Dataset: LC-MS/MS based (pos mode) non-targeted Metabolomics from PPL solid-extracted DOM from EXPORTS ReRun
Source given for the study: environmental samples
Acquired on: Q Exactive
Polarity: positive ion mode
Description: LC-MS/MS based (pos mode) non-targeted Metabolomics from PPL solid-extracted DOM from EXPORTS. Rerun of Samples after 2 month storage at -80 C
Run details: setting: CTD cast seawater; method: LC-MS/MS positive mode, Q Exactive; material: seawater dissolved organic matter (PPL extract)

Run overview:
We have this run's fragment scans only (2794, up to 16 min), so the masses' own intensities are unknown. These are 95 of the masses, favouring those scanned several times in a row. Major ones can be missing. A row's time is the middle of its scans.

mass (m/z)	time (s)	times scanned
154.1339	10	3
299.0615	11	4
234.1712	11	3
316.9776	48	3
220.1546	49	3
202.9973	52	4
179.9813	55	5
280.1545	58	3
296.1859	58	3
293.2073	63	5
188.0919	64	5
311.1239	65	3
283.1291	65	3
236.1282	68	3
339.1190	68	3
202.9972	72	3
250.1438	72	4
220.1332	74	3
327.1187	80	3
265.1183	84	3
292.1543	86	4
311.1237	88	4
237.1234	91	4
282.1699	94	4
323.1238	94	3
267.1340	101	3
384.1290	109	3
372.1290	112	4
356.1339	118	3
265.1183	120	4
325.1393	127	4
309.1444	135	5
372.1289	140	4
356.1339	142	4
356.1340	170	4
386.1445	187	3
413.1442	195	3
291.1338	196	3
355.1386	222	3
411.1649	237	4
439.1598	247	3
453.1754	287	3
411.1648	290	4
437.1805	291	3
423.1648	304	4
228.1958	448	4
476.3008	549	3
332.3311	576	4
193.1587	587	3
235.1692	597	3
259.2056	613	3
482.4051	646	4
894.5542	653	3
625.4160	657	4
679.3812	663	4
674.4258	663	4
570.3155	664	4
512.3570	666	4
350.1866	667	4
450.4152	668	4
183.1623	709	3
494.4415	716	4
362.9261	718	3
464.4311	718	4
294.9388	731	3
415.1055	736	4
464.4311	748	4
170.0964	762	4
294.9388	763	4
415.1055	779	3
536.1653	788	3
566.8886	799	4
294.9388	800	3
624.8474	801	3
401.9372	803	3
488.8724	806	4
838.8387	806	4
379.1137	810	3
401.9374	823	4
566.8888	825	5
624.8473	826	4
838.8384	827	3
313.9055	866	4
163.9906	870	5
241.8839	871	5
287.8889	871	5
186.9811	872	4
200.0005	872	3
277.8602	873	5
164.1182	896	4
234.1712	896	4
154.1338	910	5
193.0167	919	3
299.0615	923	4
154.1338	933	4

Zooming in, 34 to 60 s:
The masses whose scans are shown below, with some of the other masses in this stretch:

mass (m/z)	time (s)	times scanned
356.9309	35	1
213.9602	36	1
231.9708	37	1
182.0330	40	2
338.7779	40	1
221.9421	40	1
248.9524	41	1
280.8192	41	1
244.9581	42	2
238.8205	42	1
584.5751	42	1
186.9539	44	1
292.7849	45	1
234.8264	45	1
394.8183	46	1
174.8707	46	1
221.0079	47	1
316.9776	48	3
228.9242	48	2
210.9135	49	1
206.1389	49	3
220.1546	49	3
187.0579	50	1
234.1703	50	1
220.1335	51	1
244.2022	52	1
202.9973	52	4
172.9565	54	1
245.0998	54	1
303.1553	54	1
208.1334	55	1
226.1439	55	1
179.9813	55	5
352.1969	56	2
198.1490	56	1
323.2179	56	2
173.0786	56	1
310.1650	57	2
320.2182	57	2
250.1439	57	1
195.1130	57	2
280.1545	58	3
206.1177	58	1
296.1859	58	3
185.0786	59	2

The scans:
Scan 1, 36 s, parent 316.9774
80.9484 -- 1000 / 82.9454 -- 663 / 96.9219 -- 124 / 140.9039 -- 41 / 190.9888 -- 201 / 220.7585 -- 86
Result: Reads as inorganic or metal-containing ion. (p = 0.80)

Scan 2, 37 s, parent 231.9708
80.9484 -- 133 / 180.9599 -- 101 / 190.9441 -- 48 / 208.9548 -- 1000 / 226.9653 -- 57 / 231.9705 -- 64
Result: Reads as inorganic or metal-containing ion. (p = 0.80)

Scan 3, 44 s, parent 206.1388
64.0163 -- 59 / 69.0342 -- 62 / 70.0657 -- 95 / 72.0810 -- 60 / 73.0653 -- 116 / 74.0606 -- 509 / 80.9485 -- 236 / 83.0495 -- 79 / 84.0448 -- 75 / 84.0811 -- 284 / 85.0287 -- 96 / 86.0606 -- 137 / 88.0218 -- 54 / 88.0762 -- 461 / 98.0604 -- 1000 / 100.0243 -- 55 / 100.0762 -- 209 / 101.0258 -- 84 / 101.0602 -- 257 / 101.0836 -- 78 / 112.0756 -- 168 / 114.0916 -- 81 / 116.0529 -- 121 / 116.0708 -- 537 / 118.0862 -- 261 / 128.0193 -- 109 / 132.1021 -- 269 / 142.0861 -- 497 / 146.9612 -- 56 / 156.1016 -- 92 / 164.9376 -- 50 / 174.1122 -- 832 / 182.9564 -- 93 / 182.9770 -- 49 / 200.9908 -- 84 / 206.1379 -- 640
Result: Ion C9H20NO4+, likely [M+H]+ of C9H19NO4; structure open. (p = 0.77).
Ranked candidates for C9H19NO4 [M+H]+: 4-(dimethylamino)-2-methoxy-6-methyloxane-3,5-diol, COC1OC(C)C(O)C(N(C)C)C1O 0.18 | something else 0.82
Annotated peaks: 206.1379 C9H20NO4+ precursor | 174.1122 C8H16NO3+ (loss of CH4O) | 156.1016 C8H14NO2+ | 142.0861 C7H12NO2+ | 132.1021 C6H14NO2+ (loss of C3H6O2) | 118.0862 C5H12NO2+ (loss of C4H8O2) | 116.0708 C5H10NO2+ (loss of C4H10O2) | 114.0916 C6H12NO+ (loss of C3H8O3) | 112.0756 C6H10NO+ | 101.0602 C5H9O2+ (loss of C4H11NO2) | 100.0762 C5H10NO+ (loss of C4H10O3) | 98.0604 C5H8NO+ | 88.0762 C4H10NO+ (loss of C5H10O3) | 86.0606 C4H8NO+ (loss of C5H12O3) | 85.0287 C4H5O2+ | 84.0811 C5H10N+ (loss of C4H10O4) | 84.0448 C4H6NO+ | 83.0495 C5H7O+ | 74.0606 C3H8NO+ (loss of C6H12O3) | 73.0653 C4H9O+ (loss of C5H11NO3) | 72.0810 C4H10N+ (loss of C5H10O4) | 70.0657 C4H8N+ (loss of C5H12O4) | 69.0342 C4H5O+

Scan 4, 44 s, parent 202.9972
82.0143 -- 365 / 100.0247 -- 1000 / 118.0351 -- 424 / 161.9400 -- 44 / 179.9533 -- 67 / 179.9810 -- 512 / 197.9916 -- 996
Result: Likely magnesium adduct ion: MgC4H7N2O4S+. (p = 0.50)

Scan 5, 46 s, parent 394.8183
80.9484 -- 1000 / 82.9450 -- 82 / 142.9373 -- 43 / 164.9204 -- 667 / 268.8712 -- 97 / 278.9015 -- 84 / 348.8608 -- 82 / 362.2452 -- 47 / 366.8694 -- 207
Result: Reads as inorganic or metal-containing ion. (p = 0.80)

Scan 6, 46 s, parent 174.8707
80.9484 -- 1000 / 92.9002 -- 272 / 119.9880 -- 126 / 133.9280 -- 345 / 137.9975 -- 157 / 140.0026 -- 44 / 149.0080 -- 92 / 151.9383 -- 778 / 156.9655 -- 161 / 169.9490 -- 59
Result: Reads as inorganic or metal-containing ion. (p = 0.80)

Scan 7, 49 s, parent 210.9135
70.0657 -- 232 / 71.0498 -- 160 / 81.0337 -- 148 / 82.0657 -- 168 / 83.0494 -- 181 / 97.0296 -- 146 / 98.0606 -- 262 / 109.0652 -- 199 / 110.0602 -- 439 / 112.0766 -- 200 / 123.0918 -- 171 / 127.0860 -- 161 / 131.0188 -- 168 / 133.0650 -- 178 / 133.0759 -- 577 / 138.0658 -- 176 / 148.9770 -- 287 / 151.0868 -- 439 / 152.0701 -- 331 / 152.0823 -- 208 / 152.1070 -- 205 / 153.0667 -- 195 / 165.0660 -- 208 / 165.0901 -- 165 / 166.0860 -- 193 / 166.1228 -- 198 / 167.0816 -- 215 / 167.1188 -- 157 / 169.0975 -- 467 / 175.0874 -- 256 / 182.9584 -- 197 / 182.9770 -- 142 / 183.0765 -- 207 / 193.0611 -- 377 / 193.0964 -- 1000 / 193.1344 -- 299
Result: No formula scored well. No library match.

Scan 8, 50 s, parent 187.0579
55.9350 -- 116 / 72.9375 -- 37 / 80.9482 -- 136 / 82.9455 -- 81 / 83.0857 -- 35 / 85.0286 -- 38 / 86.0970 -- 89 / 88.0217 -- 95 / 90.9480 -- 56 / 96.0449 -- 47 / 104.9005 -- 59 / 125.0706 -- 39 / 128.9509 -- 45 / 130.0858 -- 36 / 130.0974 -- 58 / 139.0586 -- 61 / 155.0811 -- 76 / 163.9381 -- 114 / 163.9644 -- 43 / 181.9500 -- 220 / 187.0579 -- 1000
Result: Small ions: 96.0449 C5H6NO+. No formula scored well. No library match.

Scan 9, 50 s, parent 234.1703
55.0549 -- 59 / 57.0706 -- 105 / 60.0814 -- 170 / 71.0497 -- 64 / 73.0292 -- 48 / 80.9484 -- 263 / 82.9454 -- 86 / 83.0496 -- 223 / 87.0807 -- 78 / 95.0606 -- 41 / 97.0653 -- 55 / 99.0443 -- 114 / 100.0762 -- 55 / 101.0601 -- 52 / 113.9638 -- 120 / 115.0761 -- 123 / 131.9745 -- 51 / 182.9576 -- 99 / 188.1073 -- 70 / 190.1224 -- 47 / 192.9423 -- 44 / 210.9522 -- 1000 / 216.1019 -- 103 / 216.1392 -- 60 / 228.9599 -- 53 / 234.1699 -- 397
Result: Ion formula probably C11H24NO4+. This scan alone may not settle the call.

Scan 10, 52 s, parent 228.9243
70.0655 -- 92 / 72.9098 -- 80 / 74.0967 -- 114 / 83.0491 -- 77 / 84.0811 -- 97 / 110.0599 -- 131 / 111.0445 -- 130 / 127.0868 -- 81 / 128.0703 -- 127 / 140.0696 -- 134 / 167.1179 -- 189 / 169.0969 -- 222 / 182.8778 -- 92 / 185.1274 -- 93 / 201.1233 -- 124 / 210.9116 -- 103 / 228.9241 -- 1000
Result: Reads as inorganic or metal-containing ion. This scan alone may not settle the call. (p = 0.78)

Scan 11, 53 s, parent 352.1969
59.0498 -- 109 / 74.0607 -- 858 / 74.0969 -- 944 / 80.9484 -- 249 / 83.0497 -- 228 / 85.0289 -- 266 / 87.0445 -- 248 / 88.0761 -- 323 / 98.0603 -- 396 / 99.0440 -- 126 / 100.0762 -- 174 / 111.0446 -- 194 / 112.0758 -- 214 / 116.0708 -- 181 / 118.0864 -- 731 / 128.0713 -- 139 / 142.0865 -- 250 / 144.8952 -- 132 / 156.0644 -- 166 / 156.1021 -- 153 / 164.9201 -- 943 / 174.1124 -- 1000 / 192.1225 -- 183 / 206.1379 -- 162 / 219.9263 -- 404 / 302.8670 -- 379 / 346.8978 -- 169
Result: Ion C15H30NO8+, likely [M+H]+ of C15H29NO8; structure open. (p = 0.81).
Ranked candidates for C15H29NO8 [M+H]+: COC1OC(C)C(OC2OC(C)C(O)C(O)C2O)C(N(C)C)C1O (in silico) 0.10 | COC1OC(C)C(O)C(O)C1OC1OC(C)C(O)C(N(C)C)C1O (in silico) 0.03 | something else 0.87
Annotated peaks: 174.1124 C8H16NO3+ (loss of C7H14O5) | 156.1021 C8H14NO2+ (loss of C7H16O6) | 142.0865 C7H12NO2+ | 128.0713 C6H10NO2+ | 118.0864 C5H12NO2+ | 116.0708 C5H10NO2+ | 112.0758 C6H10NO+ | 111.0446 C6H7O2+ | 100.0762 C5H10NO+ | 99.0440 C5H7O2+ | 98.0603 C5H8NO+ | 88.0761 C4H10NO+ | 87.0445 C4H7O2+ | 85.0289 C4H5O2+ | 83.0497 C5H7O+ | 74.0969 C4H12N+ | 74.0607 C3H8NO+ | 59.0498 C3H7O+

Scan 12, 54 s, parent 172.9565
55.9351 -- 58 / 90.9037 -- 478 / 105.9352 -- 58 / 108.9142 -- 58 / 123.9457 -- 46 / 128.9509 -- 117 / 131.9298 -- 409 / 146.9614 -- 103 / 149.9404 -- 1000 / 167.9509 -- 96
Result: Reads as inorganic or metal-containing ion. (p = 0.80)

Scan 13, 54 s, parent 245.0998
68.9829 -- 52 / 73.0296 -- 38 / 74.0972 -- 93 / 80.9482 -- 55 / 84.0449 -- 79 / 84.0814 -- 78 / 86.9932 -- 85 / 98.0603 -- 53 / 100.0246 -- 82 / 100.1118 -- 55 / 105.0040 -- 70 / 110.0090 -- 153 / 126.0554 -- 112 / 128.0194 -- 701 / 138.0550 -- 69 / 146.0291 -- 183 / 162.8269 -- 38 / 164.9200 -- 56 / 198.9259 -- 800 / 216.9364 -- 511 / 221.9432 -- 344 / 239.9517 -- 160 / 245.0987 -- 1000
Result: Small ions: 138.0550 C7H8NO2+, 126.0554 C6H8NO2+, 98.0603 C5H8NO+, 84.0814 C5H10N+, 84.0449 C4H6NO+. No formula scored well. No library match.

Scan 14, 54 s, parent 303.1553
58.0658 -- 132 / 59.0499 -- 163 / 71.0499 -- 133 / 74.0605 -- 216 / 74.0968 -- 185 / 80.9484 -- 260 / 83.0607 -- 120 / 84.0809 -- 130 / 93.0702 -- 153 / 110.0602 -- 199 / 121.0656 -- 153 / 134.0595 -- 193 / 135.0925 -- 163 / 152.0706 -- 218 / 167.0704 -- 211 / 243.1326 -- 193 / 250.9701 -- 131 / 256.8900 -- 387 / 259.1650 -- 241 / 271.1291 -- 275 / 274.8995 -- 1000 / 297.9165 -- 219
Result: Neutral losses: CH4O to 271.1291, CO2 to 259.1650. Small ions: 135.0925 C8H11N2+, 121.0656 C8H9O+, 110.0602 C6H8NO+, 93.0702 C7H9+, 84.0809 C5H10N+, 83.0607 C4H7N2+, 74.0968 C4H12N+, 74.0605 C3H8NO+. No formula scored well. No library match.

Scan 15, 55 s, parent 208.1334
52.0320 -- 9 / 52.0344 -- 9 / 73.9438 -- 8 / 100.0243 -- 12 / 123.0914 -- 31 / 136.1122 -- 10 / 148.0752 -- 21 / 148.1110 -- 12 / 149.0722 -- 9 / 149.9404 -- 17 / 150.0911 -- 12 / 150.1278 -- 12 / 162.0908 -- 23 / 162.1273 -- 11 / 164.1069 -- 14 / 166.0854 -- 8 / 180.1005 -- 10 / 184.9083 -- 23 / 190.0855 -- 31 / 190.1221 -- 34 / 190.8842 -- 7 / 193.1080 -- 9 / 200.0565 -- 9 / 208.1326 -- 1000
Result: The ion is C12H18NO2+. This scan alone may not settle the call.

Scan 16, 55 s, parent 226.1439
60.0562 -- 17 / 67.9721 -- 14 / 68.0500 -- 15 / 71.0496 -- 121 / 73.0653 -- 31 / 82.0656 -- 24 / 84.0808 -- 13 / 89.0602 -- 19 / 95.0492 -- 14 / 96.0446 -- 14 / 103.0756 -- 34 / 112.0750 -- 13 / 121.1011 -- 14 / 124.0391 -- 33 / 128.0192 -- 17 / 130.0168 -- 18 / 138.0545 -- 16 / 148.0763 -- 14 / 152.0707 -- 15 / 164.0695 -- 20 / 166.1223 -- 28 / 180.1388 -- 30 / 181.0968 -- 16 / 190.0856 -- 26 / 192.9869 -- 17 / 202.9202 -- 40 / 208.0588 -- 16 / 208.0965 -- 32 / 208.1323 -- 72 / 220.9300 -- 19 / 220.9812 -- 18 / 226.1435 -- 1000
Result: Ion C12H20NO3+, likely [M+H]+ of C12H19NO3; structure open. (p = 0.75).
Annotated peaks: 226.1435 C12H20NO3+ precursor | 180.1388 C11H18NO+ (loss of CH2O2) | 166.1223 C10H16NO+ (loss of C2H4O2) | 152.0707 C8H10NO2+ (loss of C4H10O) | 148.0763 C9H10NO+ | 138.0545 C7H8NO2+ (loss of C5H12O) | 124.0391 C6H6NO2+ (loss of C6H14O) | 121.1011 C9H13+ (loss of C3H7NO3) | 112.0750 C6H10NO+ (loss of C6H10O2) | 103.0756 C5H11O2+ (loss of C7H9NO) | 96.0446 C5H6NO+ (loss of C7H14O2) | 95.0492 C6H7O+ (loss of C6H13NO2) | 84.0808 C5H10N+ (loss of C7H10O3) | 82.0656 C5H8N+ (loss of C7H12O3) | 73.0653 C4H9O+ (loss of C8H11NO2) | 71.0496 C4H7O+ (loss of C8H13NO2) | 68.0500 C4H6N+ (loss of C8H14O3)

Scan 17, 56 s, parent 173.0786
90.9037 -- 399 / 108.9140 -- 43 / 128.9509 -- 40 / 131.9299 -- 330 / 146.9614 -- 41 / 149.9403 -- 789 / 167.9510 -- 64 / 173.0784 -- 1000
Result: Ion formula probably C6H14NaO4+. Some main peaks are unassigned, so the spectrum may be mixed.

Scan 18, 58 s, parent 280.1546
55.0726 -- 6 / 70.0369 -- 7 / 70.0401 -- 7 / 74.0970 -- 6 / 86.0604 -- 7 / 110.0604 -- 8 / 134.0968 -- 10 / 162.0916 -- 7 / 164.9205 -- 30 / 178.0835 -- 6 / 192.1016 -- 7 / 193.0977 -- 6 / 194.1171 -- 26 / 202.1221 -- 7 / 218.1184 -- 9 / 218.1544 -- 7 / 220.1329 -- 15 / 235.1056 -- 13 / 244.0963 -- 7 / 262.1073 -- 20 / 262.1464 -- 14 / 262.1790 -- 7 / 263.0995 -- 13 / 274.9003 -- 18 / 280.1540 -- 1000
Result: Ion formula probably C15H22NO4+.

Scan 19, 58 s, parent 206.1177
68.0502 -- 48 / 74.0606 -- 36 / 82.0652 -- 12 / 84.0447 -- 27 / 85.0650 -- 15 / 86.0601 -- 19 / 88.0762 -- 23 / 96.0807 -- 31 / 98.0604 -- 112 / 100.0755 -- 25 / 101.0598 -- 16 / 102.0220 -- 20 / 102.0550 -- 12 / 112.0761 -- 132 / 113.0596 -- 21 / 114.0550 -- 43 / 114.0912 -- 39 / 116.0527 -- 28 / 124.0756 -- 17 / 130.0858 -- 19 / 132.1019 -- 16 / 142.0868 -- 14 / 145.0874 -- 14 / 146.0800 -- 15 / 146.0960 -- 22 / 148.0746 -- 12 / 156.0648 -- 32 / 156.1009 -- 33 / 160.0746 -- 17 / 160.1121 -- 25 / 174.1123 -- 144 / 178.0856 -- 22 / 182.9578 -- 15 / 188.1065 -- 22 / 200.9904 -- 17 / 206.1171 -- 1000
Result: Ion formula probably C12H16NO2+. (p = 0.59).
Annotated peaks: 206.1171 C12H16NO2+ precursor | 160.1121 C11H14N+ (loss of CH2O2) | 146.0960 C10H12N+ (loss of C2H4O2) | 142.0868 C7H12NO2+ (loss of C5H4) | 130.0858 C6H12NO2+ (loss of C6H4) | 124.0756 C7H10NO+ (loss of C5H6O) | 114.0912 C6H12NO+ (loss of C6H4O) | 114.0550 C5H8NO2+ (loss of C7H8) | 113.0596 C6H9O2+ (loss of C6H7N) | 112.0761 C6H10NO+ (loss of C6H6O) | 102.0550 C4H8NO2+ (loss of C8H8) | 101.0598 C5H9O2+ (loss of C7H7N) | 100.0755 C5H10NO+ (loss of C7H6O) | 98.0604 C5H8NO+ (loss of C7H8O) | 96.0807 C6H10N+ (loss of C6H6O2) | 88.0762 C4H10NO+ (loss of C8H6O) | 86.0601 C4H8NO+ (loss of C8H8O) | 85.0650 C5H9O+ (loss of C7H7NO) | 84.0447 C4H6NO+ (loss of C8H10O) | 82.0652 C5H8N+ (loss of C7H8O2) | 74.0606 C3H8NO+ (loss of C9H8O) | 68.0502 C4H6N+ (loss of C8H10O2)

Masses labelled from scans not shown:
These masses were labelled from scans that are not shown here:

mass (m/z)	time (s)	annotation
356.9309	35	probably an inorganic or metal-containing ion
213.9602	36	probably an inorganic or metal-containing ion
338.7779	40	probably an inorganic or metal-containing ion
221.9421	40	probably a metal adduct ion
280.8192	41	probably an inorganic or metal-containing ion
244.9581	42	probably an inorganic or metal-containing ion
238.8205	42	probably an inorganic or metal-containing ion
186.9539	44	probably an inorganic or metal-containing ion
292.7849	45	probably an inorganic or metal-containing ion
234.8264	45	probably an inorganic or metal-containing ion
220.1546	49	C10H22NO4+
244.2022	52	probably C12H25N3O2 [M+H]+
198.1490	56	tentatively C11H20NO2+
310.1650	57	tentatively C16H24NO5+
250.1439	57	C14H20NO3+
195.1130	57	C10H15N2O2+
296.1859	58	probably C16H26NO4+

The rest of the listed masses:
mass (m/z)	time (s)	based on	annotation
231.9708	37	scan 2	probably an inorganic or metal-containing ion
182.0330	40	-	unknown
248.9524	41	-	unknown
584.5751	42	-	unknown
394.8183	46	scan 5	probably an inorganic or metal-containing ion
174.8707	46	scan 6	probably an inorganic or metal-containing ion
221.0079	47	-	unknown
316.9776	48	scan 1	probably an inorganic or metal-containing ion
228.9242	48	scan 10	probably an inorganic or metal-containing ion
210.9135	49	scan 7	unknown
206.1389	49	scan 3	probably C9H19NO4 [M+H]+
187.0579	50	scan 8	unknown
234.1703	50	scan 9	tentatively C11H24NO4+
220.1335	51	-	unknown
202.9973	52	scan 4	probably a magnesium adduct ion
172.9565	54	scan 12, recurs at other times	probably an inorganic or metal-containing ion (perhaps background, or a peak's tail)
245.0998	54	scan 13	unknown
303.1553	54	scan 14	unknown
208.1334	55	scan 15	probably C12H18NO2+
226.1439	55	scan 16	probably C12H19NO3 [M+H]+
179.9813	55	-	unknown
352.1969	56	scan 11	probably C15H29NO8 [M+H]+
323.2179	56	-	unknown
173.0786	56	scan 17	tentatively C6H14NaO4+ (the spectrum may be mixed)
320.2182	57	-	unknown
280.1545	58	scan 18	tentatively C15H22NO4+
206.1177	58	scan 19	tentatively C12H16NO2+
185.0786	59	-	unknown